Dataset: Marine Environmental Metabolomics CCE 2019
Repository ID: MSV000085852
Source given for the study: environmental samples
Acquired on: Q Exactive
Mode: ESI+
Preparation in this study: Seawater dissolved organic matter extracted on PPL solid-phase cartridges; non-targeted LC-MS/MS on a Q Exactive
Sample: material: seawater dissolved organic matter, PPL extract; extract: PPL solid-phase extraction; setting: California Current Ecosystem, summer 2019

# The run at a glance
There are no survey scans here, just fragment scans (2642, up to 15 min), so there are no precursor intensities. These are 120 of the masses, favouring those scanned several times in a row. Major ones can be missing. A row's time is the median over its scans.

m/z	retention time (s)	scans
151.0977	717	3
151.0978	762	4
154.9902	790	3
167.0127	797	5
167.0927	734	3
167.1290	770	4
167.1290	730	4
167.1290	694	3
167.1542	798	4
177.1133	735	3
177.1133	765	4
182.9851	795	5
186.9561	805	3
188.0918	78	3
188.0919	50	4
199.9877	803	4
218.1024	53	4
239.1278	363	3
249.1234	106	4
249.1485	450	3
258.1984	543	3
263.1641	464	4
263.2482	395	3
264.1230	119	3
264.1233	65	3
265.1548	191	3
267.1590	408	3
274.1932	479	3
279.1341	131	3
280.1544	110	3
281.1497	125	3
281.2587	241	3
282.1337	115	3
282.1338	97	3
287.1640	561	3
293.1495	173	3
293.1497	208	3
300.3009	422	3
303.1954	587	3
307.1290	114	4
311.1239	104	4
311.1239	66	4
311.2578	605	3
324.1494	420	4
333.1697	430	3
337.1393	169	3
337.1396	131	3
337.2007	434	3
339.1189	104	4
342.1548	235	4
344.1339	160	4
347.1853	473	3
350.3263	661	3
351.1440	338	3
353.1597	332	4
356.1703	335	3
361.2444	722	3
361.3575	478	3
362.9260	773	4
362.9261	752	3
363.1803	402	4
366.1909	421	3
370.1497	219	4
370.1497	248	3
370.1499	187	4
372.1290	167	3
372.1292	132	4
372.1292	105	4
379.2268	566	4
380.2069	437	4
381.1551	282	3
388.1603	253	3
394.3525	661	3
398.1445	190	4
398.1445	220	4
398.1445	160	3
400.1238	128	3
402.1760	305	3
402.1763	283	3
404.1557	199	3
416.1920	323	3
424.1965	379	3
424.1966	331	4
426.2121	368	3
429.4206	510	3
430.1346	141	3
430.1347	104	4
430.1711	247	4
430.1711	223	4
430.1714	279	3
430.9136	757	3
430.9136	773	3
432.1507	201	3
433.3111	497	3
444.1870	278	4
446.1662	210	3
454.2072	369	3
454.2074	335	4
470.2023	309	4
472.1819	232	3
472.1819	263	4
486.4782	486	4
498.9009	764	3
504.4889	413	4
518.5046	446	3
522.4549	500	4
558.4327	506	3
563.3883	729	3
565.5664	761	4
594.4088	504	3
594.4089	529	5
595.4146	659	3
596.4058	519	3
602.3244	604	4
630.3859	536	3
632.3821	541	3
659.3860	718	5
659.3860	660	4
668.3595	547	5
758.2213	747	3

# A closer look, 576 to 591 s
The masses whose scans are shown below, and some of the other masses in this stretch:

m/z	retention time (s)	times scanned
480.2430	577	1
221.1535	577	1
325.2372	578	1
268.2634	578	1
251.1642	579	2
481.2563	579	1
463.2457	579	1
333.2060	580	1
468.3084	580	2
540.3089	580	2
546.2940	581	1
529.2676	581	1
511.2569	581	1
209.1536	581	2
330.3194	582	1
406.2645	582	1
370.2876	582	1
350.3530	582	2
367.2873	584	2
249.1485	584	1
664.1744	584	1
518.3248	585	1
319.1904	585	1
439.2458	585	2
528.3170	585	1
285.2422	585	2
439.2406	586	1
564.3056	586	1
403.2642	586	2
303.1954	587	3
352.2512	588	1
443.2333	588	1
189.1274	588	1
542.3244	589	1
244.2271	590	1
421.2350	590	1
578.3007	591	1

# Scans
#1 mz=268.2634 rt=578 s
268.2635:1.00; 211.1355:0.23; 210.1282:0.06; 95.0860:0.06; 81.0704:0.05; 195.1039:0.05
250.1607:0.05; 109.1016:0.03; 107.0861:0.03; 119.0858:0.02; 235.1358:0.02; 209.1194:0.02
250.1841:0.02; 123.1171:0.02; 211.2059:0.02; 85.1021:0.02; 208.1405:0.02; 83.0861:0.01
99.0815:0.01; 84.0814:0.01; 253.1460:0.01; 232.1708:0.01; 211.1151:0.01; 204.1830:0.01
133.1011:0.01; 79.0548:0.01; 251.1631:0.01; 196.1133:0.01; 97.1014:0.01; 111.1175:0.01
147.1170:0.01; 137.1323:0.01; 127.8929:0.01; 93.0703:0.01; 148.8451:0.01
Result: Composition C17H34NO+; not identified further. This scan alone may not settle the call.

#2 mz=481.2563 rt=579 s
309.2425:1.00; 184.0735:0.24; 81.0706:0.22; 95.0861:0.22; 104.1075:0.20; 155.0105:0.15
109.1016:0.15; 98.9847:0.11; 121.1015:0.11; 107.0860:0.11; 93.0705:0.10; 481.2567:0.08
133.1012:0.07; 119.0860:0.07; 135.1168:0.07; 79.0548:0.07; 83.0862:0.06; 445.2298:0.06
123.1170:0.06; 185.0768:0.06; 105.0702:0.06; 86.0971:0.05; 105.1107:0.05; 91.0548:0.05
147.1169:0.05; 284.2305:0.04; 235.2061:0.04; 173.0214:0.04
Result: Probably LPG 16:2, C22H41O9P, as [M+H]+.
Peak assignments:
  481.2567 C22H42O9P+ precursor
  309.2425 C19H33O3+
  235.2061 C16H27O+
  173.0214 C3H10O6P+
  155.0105 C3H8O5P+
  147.1169 C11H15+
  135.1168 C10H15+
  123.1170 C9H15+
  119.0860 C9H11+
  109.1016 C8H13+
  107.0860 C8H11+
  105.0702 C8H9+
  98.9847 H4O4P+
  95.0861 C7H11+
  93.0705 C7H9+
  91.0548 C7H7+
  83.0862 C6H11+
  81.0706 C6H9+
  79.0548 C6H7+

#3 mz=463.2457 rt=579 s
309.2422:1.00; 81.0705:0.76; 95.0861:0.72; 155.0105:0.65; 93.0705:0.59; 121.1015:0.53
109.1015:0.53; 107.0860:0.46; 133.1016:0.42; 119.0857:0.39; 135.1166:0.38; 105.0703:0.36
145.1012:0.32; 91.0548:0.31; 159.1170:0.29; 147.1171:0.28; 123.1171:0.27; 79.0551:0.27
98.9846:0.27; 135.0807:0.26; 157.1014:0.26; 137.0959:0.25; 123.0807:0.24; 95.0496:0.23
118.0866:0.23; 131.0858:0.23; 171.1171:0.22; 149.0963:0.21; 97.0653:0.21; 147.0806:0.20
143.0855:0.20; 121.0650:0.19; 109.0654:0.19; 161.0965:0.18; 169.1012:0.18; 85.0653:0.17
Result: Ion formula probably C22H40O8P+.
Peak assignments:
  171.1171 C13H15+
  169.1012 C13H13+
  161.0965 C11H13O+
  159.1170 C12H15+
  157.1014 C12H13+
  155.0105 C3H8O5P+
  149.0963 C10H13O+
  147.1171 C11H15+
  147.0806 C10H11O+
  145.1012 C11H13+
  143.0855 C11H11+
  137.0959 C9H13O+
  135.1166 C10H15+
  135.0807 C9H11O+
  131.0858 C10H11+
  123.1171 C9H15+
  123.0807 C8H11O+
  121.0650 C8H9O+
  119.0857 C9H11+
  109.1015 C8H13+
  109.0654 C7H9O+
  107.0860 C8H11+
  105.0703 C8H9+
  98.9846 H4O4P+
  97.0653 C6H9O+
  95.0861 C7H11+
  95.0496 C6H7O+
  93.0705 C7H9+
  91.0548 C7H7+
  85.0653 C5H9O+
  81.0705 C6H9+
  79.0551 C6H7+

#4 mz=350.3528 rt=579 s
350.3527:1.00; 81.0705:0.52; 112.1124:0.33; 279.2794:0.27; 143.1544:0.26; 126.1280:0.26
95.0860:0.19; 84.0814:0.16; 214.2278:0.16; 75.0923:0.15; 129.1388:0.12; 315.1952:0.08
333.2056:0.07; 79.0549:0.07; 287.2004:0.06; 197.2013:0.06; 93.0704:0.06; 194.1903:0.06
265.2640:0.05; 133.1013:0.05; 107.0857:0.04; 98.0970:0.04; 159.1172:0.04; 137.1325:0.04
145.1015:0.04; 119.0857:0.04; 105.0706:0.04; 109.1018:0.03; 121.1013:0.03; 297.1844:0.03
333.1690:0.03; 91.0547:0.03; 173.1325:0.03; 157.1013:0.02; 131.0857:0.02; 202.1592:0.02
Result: [M+H]+ of C22H43N3; a weak lead is CC(C)=CCCC(C)=CCCC(C)=CCNCCCNCCCCN or something close to it.
Peak assignments:
  350.3527 C22H44N3+ precursor
  279.2794 C18H35N2+
  265.2640 C17H33N2+
  214.2278 C12H28N3+
  197.2013 C12H25N2+
  194.1903 C13H24N+
  173.1325 C13H17+
  159.1172 C12H15+
  157.1013 C12H13+
  145.1015 C11H13+
  143.1544 C8H19N2+
  137.1325 C10H17+
  131.0857 C10H11+
  129.1388 C7H17N2+
  126.1280 C8H16N+
  119.0857 C9H11+
  112.1124 C7H14N+
  109.1018 C8H13+
  107.0857 C8H11+
  105.0706 C8H9+
  98.0970 C6H12N+
  95.0860 C7H11+
  93.0704 C7H9+
  91.0547 C7H7+
  84.0814 C5H10N+
  81.0705 C6H9+
  79.0549 C6H7+
  75.0923 C3H11N2+

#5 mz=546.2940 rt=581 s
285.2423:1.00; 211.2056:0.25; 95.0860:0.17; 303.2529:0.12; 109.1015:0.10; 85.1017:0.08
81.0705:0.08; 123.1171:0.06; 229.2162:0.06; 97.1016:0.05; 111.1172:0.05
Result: Tentatively the lipid SQMG 14:0 (C23H44O11S, [M+NH4]+).
Peak assignments:
  303.2529 C17H35O4+
  285.2423 C17H33O3+
  229.2162 C14H29O2+
  211.2056 C14H27O+
  123.1171 C9H15+
  111.1172 C8H15+
  109.1015 C8H13+
  97.1016 C7H13+
  95.0860 C7H11+
  85.1017 C6H13+
  81.0705 C6H9+

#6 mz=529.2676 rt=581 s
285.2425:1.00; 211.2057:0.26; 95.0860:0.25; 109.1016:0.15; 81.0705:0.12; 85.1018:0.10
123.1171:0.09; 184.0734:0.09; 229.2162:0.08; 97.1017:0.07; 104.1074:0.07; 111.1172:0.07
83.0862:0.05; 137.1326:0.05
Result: Appears at about the same time as scan 5, and the two masses fit one molecule, C23H44O11S, as [M+NH4]+ there and [M+H]+ here. Probably SQMG 14:0, C23H44O11S, as [M+H]+.
Peak assignments:
  285.2425 C17H33O3+
  229.2162 C14H29O2+
  211.2057 C14H27O+
  137.1326 C10H17+
  123.1171 C9H15+
  111.1172 C8H15+
  109.1016 C8H13+
  97.1017 C7H13+
  95.0860 C7H11+
  85.1018 C6H13+
  83.0862 C6H11+
  81.0705 C6H9+

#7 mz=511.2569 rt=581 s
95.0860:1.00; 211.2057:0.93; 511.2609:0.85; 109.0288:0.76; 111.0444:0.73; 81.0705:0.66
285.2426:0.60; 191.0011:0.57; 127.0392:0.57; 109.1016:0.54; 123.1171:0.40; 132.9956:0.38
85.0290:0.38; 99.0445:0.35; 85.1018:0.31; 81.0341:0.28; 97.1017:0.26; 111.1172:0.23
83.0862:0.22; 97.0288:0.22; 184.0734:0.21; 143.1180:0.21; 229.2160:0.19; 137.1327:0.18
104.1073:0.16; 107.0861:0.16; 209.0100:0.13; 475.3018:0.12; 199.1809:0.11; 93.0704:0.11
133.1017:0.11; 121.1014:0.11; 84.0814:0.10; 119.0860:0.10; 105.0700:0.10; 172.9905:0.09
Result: Fragments with one fitting formula: 143.1180 C7H15N2O+, 137.1327 C10H17+, 127.0392 C6H7O3+, 123.1171 C9H15+, 119.0860 C9H11+, 111.1172 C8H15+, 111.0444 C6H7O2+, 109.1016 C8H13+, 109.0288 C6H5O2+, 107.0861 C8H11+, 105.0700 C8H9+, 104.1073 C5H14NO+, 99.0445 C5H7O2+, 97.1017 C7H13+, 97.0288 C5H5O2+, 95.0860 C7H11+, 93.0704 C7H9+, 85.1018 C6H13+, 85.0290 C4H5O2+, 84.0814 C5H10N+, 83.0862 C6H11+, 81.0705 C6H9+, 81.0341 C5H5O+. Commonly read as 104.1073 (choline), though other structures fit.

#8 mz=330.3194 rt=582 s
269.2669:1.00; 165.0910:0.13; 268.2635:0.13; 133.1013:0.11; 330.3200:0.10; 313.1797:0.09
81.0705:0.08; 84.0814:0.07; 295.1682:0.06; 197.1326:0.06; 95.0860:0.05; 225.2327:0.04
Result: Fragments with one fitting formula: 95.0860 C7H11+, 84.0814 C5H10N+, 81.0705 C6H9+.

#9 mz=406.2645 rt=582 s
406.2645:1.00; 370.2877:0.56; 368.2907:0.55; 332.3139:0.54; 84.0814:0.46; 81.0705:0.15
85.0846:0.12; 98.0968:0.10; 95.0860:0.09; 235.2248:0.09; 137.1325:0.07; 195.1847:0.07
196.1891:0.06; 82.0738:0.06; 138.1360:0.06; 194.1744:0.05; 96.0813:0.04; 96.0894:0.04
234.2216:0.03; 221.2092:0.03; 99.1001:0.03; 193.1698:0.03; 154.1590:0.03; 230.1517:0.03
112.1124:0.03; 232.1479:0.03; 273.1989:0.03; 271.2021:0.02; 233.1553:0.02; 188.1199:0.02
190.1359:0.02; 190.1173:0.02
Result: Neutral losses: HCl to 370.2877. Fragments with one fitting formula: 154.1590 C10H20N+, 137.1325 C10H17+, 98.0968 C6H12N+, 96.0813 C6H10N+, 95.0860 C7H11+, 84.0814 C5H10N+, 81.0705 C6H9+. Commonly read as 84.0814 (lysine or pipecolate immonium), though other structures fit.

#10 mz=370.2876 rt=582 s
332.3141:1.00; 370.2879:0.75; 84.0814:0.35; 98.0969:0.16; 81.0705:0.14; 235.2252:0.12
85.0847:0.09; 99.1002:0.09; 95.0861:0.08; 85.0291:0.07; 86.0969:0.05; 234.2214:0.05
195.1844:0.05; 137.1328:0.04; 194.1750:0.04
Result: Fragments with one fitting formula: 98.0969 C6H12N+, 95.0861 C7H11+, 86.0969 C5H12N+, 85.0291 C4H5O2+, 84.0814 C5H10N+, 81.0705 C6H9+. Commonly read as 84.0814 (lysine or pipecolate immonium), though other structures fit.

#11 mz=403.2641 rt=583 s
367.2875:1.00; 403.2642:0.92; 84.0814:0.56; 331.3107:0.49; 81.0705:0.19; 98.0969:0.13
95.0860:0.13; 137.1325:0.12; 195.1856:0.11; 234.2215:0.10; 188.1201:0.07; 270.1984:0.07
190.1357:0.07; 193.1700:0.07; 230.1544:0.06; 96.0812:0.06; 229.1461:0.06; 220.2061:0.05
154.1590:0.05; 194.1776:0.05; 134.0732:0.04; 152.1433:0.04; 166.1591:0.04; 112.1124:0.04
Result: Neutral losses: HCl to 367.2875. Fragments with one fitting formula: 154.1590 C10H20N+, 137.1325 C10H17+, 98.0969 C6H12N+, 96.0812 C6H10N+, 95.0860 C7H11+, 84.0814 C5H10N+, 81.0705 C6H9+. Commonly read as 84.0814 (lysine or pipecolate immonium), though other structures fit.

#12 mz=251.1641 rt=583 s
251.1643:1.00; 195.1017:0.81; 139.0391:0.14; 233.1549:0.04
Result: Tentatively 3,5-Di-Tert-Butyl-4-Hydroxybenzoic Acid, CC(C)(C)c1cc(C(=O)O)cc(C(C)(C)C)c1O (C15H22O3, [M+H]+).
Peak assignments:
  251.1643 C15H23O3+ precursor
  233.1549 C15H21O2+
  195.1017 C11H15O3+
  139.0391 C7H7O3+
Ranked candidates for C15H22O3 [M+H]+:
  3,5-Di-Tert-Butyl-4-Hydroxybenzoic Acid, CC(C)(C)c1cc(C(=O)O)cc(C(C)(C)C)c1O: 55%
  not listed: 45%

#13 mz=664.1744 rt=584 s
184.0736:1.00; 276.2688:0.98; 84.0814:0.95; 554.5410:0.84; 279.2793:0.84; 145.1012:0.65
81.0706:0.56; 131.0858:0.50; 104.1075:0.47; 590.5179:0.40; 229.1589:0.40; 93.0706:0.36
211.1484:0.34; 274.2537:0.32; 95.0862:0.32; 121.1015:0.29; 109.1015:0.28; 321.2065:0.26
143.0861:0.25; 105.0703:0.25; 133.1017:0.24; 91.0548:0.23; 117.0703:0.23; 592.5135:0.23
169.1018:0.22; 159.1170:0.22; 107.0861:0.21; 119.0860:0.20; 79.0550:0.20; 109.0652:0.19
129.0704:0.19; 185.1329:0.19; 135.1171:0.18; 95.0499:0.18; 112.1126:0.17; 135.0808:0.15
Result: Tentative formulas, best first: C27H35KN3O14+ 0.08. Fragments with one fitting formula: 169.1018 C13H13+, 159.1170 C12H15+, 145.1012 C11H13+, 143.0861 C11H11+, 135.1171 C10H15+, 135.0808 C9H11O+, 131.0858 C10H11+, 129.0704 C10H9+, 119.0860 C9H11+, 117.0703 C9H9+, 112.1126 C7H14N+, 109.1015 C8H13+, 109.0652 C7H9O+, 107.0861 C8H11+, 105.0703 C8H9+, 104.1075 C5H14NO+, 95.0862 C7H11+, 95.0499 C6H7O+, 93.0706 C7H9+, 91.0548 C7H7+, 84.0814 C5H10N+, 81.0706 C6H9+, 79.0550 C6H7+. Commonly read as 104.1075 (choline), 91.0548 (benzyl or tropylium), 84.0814 (lysine or pipecolate immonium), though other structures fit.

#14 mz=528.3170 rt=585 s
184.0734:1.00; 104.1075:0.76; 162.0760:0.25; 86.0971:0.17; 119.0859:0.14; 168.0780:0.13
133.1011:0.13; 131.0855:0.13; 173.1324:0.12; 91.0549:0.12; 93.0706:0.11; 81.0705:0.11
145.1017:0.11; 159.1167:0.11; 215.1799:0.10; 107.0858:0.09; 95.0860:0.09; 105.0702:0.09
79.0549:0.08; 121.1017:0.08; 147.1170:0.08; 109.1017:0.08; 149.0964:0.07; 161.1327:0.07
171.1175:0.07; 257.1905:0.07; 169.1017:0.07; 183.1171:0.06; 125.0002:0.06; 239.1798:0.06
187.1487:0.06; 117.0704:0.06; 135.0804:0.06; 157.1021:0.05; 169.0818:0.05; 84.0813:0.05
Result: Fragments with one fitting formula: 173.1324 C13H17+, 171.1175 C13H15+, 169.1017 C13H13+, 161.1327 C12H17+, 157.1021 C12H13+, 149.0964 C10H13O+, 147.1170 C11H15+, 145.1017 C11H13+, 135.0804 C9H11O+, 131.0855 C10H11+, 119.0859 C9H11+, 117.0704 C9H9+, 109.1017 C8H13+, 107.0858 C8H11+, 105.0702 C8H9+, 104.1075 C5H14NO+, 95.0860 C7H11+, 93.0706 C7H9+, 91.0549 C7H7+, 86.0971 C5H12N+, 84.0813 C5H10N+, 81.0705 C6H9+, 79.0549 C6H7+. Commonly read as 104.1075 (choline), though other structures fit.

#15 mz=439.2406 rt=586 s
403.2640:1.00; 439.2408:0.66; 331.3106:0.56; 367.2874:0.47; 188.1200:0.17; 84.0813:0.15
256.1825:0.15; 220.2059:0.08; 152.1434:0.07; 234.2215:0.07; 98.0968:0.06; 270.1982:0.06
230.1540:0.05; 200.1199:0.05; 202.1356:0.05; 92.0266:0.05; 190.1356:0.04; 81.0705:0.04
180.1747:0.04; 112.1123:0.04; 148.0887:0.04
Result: Neutral losses: HCl to 403.2640. Fragments with one fitting formula: 152.1434 C10H18N+, 98.0968 C6H12N+, 84.0813 C5H10N+. Commonly read as 84.0813 (lysine or pipecolate immonium), though other structures fit.

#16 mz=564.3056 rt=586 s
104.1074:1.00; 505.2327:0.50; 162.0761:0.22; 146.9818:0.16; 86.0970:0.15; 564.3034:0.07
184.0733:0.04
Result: Tentatively the lipid LPC 20:5 (C28H48NO7P, [M+Na]+).
Peak assignments:
  564.3034 C28H48NNaO7P+ precursor
  505.2327 C25H39NaO7P+
  162.0761 C6H12NO4+
  146.9818 C2H5NaO4P+
  104.1074 C5H14NO+
  86.0970 C5H12N+

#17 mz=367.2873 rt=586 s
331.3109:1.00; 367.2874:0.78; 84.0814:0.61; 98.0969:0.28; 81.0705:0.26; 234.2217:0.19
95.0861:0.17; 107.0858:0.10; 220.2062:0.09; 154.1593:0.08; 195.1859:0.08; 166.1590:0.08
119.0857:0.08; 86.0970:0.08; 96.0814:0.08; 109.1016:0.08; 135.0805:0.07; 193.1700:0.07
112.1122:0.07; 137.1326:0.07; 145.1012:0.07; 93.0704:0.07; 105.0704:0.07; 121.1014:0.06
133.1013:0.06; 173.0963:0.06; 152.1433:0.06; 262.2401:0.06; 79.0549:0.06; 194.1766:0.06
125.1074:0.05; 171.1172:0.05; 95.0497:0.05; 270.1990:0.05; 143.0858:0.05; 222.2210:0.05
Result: Neutral losses: HCl to 331.3109. Fragments with one fitting formula: 166.1590 C11H20N+, 154.1593 C10H20N+, 152.1433 C10H18N+, 145.1012 C11H13+, 137.1326 C10H17+, 135.0805 C9H11O+, 125.1074 C7H13N2+, 119.0857 C9H11+, 112.1122 C7H14N+, 109.1016 C8H13+, 107.0858 C8H11+, 105.0704 C8H9+, 98.0969 C6H12N+, 96.0814 C6H10N+, 95.0861 C7H11+, 95.0497 C6H7O+, 93.0704 C7H9+, 86.0970 C5H12N+, 84.0814 C5H10N+, 81.0705 C6H9+, 79.0549 C6H7+. Commonly read as 84.0814 (lysine or pipecolate immonium), though other structures fit.

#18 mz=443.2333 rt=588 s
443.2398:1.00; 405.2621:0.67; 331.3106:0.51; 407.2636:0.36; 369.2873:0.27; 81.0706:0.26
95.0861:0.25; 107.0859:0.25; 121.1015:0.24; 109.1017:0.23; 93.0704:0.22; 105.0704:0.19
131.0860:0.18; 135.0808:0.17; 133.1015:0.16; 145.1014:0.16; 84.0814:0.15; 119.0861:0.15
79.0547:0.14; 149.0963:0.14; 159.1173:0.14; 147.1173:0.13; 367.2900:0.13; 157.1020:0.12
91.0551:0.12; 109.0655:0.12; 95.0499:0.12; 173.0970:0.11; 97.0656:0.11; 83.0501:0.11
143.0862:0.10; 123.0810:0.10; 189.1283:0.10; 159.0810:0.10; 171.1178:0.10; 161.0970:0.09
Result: Fragments with one fitting formula: 171.1178 C13H15+, 159.1173 C12H15+, 157.1020 C12H13+, 149.0963 C10H13O+, 147.1173 C11H15+, 145.1014 C11H13+, 143.0862 C11H11+, 135.0808 C9H11O+, 131.0860 C10H11+, 123.0810 C8H11O+, 119.0861 C9H11+, 109.1017 C8H13+, 109.0655 C7H9O+, 107.0859 C8H11+, 105.0704 C8H9+, 97.0656 C6H9O+, 95.0861 C7H11+, 95.0499 C6H7O+, 93.0704 C7H9+, 84.0814 C5H10N+, 81.0706 C6H9+, 79.0547 C6H7+. Commonly read as 84.0814 (lysine or pipecolate immonium), though other structures fit.

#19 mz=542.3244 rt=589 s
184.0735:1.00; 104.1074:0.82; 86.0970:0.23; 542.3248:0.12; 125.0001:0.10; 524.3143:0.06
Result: Comes out with scan 16, and the two masses fit one molecule, C28H48NO7P, as [M+Na]+ there and [M+H]+ here. Level 3: LPC 20:5 | C28H48NO7P | [M+H]+.
Peak assignments:
  542.3248 C28H49NO7P+ precursor
  524.3143 C28H47NO6P+
  184.0735 C5H15NO4P+
  125.0001 C2H6O4P+
  104.1074 C5H14NO+
  86.0970 C5H12N+

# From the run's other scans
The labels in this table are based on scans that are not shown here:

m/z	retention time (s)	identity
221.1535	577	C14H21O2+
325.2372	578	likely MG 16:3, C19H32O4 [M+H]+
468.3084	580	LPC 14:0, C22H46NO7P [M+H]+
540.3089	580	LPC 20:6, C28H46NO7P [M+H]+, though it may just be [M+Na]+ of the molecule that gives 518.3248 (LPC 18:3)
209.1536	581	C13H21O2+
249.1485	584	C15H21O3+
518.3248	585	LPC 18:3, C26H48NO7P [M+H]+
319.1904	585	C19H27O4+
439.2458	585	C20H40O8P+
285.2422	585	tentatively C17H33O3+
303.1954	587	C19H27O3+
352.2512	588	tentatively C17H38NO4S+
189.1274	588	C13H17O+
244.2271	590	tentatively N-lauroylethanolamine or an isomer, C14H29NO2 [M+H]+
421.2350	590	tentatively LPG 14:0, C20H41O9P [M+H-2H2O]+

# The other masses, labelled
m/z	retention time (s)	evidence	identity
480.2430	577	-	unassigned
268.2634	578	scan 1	probably C17H34NO+
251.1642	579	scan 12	tentatively 3,5-Di-Tert-Butyl-4-Hydroxybenzoic Acid, C15H22O3 [M+H]+, usually a lab contaminant
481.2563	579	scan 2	likely LPG 16:2, C22H41O9P [M+H]+
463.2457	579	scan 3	tentatively C22H40O8P+
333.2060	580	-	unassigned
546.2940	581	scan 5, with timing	probably [M+NH4]+ of the molecule that gives 529.2676 (likely SQMG 14:0)
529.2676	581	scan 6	likely SQMG 14:0, C23H44O11S [M+H]+
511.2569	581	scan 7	unassigned
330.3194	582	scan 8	unassigned
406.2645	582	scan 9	unassigned
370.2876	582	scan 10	unassigned
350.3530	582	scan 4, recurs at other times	tentatively CC(C)=CCCC(C)=CCCC(C)=CCNCCCNCCCCN or an isomer, C22H43N3 [M+H]+ (perhaps background, or a peak's tail)
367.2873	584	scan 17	unassigned
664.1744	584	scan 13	unassigned
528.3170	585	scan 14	unassigned
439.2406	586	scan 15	unassigned
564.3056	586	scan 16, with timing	probably [M+Na]+ of the molecule that gives 542.3244 (LPC 20:5)
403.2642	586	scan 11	unassigned
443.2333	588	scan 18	unassigned
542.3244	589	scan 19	LPC 20:5, C28H48NO7P [M+H]+
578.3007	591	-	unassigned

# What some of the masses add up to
- At 581 s, 2 masses probably come from one molecule, likely SQMG 14:0 (C23H44O11S): 529.2676 [M+H]+ and 546.2940 [M+NH4]+.
- At 589 s, 2 masses probably come from one molecule, LPC 20:5 (C28H48NO7P): 542.3244 [M+H]+ and 564.3056 [M+Na]+.